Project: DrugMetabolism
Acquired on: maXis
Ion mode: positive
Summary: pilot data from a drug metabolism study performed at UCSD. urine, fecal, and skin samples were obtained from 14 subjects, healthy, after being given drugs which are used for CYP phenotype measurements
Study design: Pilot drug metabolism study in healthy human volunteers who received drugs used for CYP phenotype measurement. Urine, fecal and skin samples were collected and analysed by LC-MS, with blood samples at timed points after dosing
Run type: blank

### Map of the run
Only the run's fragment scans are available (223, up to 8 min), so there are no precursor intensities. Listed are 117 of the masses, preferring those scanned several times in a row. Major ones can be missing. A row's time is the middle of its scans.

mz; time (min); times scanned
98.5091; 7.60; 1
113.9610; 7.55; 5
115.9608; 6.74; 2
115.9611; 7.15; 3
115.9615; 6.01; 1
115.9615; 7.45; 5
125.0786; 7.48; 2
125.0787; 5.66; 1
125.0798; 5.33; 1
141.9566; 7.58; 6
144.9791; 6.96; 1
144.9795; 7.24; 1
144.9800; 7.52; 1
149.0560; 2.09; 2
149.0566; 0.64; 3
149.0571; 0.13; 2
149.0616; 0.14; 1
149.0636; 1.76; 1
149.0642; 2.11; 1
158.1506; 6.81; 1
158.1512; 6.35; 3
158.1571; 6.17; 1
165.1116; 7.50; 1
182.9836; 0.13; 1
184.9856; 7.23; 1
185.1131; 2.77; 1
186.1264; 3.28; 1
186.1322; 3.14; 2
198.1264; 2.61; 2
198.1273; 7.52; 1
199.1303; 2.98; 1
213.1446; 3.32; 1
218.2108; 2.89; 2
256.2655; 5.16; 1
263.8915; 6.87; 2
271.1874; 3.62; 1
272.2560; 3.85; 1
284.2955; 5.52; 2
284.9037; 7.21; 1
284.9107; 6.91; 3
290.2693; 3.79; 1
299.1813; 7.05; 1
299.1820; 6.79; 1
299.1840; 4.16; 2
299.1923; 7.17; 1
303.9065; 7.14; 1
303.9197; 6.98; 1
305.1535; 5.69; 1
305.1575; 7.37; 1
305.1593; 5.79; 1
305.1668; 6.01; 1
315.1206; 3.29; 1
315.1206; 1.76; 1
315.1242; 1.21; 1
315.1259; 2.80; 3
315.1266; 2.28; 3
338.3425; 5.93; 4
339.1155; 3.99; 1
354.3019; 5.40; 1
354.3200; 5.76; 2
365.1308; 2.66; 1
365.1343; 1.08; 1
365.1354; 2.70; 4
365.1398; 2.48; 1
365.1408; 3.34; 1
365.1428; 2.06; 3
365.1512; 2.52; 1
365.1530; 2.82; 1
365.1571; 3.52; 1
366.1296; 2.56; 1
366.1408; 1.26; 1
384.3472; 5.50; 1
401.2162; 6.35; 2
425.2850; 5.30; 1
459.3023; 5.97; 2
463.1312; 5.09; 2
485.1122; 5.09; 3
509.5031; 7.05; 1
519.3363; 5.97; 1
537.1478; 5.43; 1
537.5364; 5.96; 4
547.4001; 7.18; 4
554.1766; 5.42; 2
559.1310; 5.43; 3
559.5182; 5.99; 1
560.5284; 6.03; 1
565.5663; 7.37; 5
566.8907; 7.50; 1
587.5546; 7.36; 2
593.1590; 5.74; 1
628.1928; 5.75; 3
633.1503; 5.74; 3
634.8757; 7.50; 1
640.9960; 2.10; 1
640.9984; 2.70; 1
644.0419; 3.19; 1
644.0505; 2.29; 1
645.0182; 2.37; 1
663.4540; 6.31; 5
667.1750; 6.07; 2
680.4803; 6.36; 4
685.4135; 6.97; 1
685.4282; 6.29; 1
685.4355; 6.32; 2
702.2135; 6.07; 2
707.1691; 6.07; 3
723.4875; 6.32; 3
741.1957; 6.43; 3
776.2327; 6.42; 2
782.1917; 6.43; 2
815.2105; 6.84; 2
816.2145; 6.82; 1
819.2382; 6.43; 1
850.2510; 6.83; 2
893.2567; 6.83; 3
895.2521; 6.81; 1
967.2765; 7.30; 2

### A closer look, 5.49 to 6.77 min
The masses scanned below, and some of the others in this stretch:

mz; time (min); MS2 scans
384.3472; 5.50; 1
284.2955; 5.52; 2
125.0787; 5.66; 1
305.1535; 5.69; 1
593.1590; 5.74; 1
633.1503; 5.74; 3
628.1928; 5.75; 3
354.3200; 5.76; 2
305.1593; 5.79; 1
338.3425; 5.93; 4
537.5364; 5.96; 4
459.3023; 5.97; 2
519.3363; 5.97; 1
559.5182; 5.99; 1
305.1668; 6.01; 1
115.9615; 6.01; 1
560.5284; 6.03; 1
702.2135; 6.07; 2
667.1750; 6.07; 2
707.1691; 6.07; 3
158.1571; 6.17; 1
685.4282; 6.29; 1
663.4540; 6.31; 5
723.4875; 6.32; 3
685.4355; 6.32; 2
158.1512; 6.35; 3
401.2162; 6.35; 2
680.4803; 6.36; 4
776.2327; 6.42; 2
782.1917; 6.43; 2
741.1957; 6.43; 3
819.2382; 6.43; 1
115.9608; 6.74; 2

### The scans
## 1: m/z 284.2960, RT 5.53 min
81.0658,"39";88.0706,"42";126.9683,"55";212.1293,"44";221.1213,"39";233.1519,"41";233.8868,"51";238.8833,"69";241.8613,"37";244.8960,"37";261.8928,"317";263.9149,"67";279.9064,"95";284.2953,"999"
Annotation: Best ion formula, uncertain: C18H38NO+. This scan alone may not settle the call.

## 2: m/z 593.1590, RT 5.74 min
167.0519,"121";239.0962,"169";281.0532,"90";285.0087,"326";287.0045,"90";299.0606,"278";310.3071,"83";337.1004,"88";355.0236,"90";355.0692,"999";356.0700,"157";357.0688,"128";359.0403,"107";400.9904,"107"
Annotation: Likely siloxane background ion. This scan alone may not settle the call. Confidence 0.93.

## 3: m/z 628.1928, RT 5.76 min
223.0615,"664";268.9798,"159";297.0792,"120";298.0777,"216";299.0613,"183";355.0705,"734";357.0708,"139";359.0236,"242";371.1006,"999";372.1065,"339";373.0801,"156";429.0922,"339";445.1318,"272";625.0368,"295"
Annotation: Best ion formula, uncertain: C27H34NO16+. This scan alone may not settle the call. Confidence 0.81.
Peak assignments:
- 445.1318 C19H25O12+
- 359.0236 C13H11O12+
- 299.0613 C9H15O11+
- 298.0777 C9H16NO10+
- 297.0792 C10H17O10+

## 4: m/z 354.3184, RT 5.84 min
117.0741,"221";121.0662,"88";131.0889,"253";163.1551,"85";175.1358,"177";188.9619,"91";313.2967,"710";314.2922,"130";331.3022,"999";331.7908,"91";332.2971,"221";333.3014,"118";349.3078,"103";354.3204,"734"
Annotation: Unassigned.

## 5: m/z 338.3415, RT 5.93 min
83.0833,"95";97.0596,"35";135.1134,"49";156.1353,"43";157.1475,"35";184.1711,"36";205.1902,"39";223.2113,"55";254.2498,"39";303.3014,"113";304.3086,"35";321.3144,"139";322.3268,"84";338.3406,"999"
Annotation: Likely formula C22H43NO ([M+H]+, ion C22H44NO+).

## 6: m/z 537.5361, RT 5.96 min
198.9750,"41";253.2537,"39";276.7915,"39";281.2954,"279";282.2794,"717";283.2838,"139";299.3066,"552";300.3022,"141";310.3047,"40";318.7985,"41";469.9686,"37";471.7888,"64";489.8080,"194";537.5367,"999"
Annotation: Best ion formula, uncertain: C34H69N2O2+. Confidence 0.57. Class: Fatty Acyls.
Peak assignments:
- 537.5367 C34H69N2O2+ (precursor)
- 299.3066 C18H39N2O+
- 282.2794 C18H36NO+
- 281.2954 C18H37N2+
- 253.2537 C17H33O+
Candidates for C34H68N2O2 [M+H]+, with the chance of each:
- 0.32 N-[2-(hexadecanoylamino)ethyl]hexadecanamide, CCCCCCCCCCCCCCCC(=O)NCCNC(=O)CCCCCCCCCCCCCCC
- 0.68 other

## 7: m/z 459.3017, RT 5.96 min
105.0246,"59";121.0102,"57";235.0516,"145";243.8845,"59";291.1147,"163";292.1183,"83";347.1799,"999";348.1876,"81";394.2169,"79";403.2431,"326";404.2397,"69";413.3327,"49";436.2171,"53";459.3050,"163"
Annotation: Best ion formula, uncertain: C30H39N2O2+. This scan alone may not settle the call. Much of the strong signal is not assigned to this ion.

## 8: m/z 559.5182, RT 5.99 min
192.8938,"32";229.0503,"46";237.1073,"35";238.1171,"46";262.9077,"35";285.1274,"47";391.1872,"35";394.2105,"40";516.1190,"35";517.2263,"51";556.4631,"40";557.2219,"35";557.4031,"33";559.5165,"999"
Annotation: Ion formula C34H68N2NaO2+; adduct and structure open. This ion alone may not settle the call.

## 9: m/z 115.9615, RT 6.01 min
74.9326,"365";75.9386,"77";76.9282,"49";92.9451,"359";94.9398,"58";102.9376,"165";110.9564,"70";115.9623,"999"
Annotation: Likely inorganic or metal-containing ion. Confidence 0.80.

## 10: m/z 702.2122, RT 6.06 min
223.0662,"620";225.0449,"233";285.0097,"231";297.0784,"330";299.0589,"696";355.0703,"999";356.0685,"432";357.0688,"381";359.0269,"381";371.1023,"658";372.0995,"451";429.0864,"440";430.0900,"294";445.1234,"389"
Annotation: Likely siloxane background ion. Confidence 0.95.

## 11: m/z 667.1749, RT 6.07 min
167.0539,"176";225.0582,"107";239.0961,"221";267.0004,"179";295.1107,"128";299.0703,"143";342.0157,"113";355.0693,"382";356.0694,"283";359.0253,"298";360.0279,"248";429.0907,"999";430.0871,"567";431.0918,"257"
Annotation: Likely siloxane background ion. This scan alone may not settle the call. Confidence 0.93.

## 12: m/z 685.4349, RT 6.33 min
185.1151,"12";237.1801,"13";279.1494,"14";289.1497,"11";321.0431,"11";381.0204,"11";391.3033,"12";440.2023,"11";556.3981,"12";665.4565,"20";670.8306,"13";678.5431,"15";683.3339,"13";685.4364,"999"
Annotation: Ion formula C42H63NaO4P+; adduct and structure open. This ion alone may not settle the call.

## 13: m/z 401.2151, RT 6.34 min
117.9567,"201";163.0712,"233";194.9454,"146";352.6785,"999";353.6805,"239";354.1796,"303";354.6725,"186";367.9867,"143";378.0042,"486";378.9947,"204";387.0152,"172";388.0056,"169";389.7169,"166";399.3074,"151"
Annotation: Not annotated.

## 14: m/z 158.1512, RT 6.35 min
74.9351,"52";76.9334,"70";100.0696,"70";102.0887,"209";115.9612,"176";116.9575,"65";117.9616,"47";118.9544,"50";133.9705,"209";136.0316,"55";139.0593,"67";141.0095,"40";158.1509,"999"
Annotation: Likely inorganic or metal-containing ion. This scan alone may not settle the call. Confidence 0.74.

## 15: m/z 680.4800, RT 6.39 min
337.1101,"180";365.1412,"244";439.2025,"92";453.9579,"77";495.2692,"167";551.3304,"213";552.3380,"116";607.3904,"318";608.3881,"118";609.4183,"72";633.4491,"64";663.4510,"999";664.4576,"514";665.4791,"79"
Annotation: Likely Tris(2,4-di-tert-butylphenyl)phosphate, CC(C)(C)c1ccc(OP(=O)(Oc2ccc(C(C)(C)C)cc2C(C)(C)C)Oc2ccc(C(C)(C)C)cc2C(C)(C)C)c(C(C)(C)C)c1 (C42H63O4P, [M+NH4]+). Confidence 0.82.
Peak assignments:
- 663.4510 C42H64O4P+
- 608.3881 C37H55NO4P+
- 607.3904 C38H56O4P+
- 551.3304 C34H48O4P+
- 439.2025 C26H32O4P+
Candidates for C42H63O4P [M+NH4]+, with the chance of each:
- 0.82 Tris(2,4-di-tert-butylphenyl)phosphate, CC(C)(C)c1ccc(OP(=O)(Oc2ccc(C(C)(C)C)cc2C(C)(C)C)Oc2ccc(C(C)(C)C)cc2C(C)(C)C)c(C(C)(C)C)c1
- 0.18 other

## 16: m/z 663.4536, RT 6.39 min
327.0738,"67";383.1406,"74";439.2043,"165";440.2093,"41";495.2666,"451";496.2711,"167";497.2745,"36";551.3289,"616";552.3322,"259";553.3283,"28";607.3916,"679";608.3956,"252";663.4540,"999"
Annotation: Appears at about the same time as scan 15, and the two masses fit one molecule, C42H63O4P, as [M+NH4]+ there and [M+H]+ here. Putatively Tris(2,4-di-tert-butylphenyl)phosphate (C42H63O4P, [M+H]+): CC(C)(C)c1ccc(OP(=O)(Oc2ccc(C(C)(C)C)cc2C(C)(C)C)Oc2ccc(C(C)(C)C)cc2C(C)(C)C)c(C(C)(C)C)c1.
Peak assignments:
- 663.4540 C42H64O4P+ (precursor)
- 607.3916 C38H56O4P+
- 551.3289 C34H48O4P+
- 495.2666 C30H40O4P+
- 439.2043 C26H32O4P+
- 383.1406 C22H24O4P+
- 327.0738 C18H16O4P+

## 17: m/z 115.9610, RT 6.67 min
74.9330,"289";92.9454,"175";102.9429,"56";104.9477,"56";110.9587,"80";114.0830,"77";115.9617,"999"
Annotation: Likely inorganic or metal-containing ion. Confidence 0.80.

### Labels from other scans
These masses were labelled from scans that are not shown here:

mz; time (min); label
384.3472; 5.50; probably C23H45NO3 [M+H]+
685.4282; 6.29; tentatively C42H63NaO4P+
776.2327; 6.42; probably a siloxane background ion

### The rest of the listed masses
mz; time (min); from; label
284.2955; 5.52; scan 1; tentatively C18H38NO+
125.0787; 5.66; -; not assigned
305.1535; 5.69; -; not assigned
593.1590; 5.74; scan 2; probably a siloxane background ion
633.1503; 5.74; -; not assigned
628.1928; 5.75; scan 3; tentatively C27H34NO16+
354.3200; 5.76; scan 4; not assigned
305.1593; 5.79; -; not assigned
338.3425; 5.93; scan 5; probably C22H43NO [M+H]+
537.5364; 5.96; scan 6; tentatively C34H69N2O2+
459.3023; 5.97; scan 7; tentatively C30H39N2O2+ (the spectrum may be mixed)
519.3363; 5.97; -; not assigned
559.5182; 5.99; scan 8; probably C34H68N2NaO2+
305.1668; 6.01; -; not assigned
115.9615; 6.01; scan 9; probably an inorganic or metal-containing ion
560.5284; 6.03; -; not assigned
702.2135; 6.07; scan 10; probably a siloxane background ion
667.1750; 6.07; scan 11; probably a siloxane background ion
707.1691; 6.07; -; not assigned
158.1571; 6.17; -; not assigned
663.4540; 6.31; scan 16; putatively Tris(2,4-di-tert-butylphenyl)phosphate, C42H63O4P [M+H]+, usually a lab contaminant
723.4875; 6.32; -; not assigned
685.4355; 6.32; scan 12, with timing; probably [M+Na]+ of the molecule that gives 663.4540 (putatively Tris(2,4-di-tert-butylphenyl)phosphate), usually a lab contaminant
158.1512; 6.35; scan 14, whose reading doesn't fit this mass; not assigned
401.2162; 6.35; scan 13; not assigned
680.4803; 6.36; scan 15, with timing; probably [M+NH4]+ of the molecule that gives 663.4540 (putatively Tris(2,4-di-tert-butylphenyl)phosphate), usually a lab contaminant
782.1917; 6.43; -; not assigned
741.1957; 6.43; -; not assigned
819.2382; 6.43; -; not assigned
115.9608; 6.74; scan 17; probably an inorganic or metal-containing ion

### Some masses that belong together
- At 6.31 min, 3 masses probably come from one molecule, putatively Tris(2,4-di-tert-butylphenyl)phosphate (C42H63O4P), usually a lab contaminant: 663.4540 [M+H]+, 685.4355 [M+Na]+ and 680.4803 [M+NH4]+.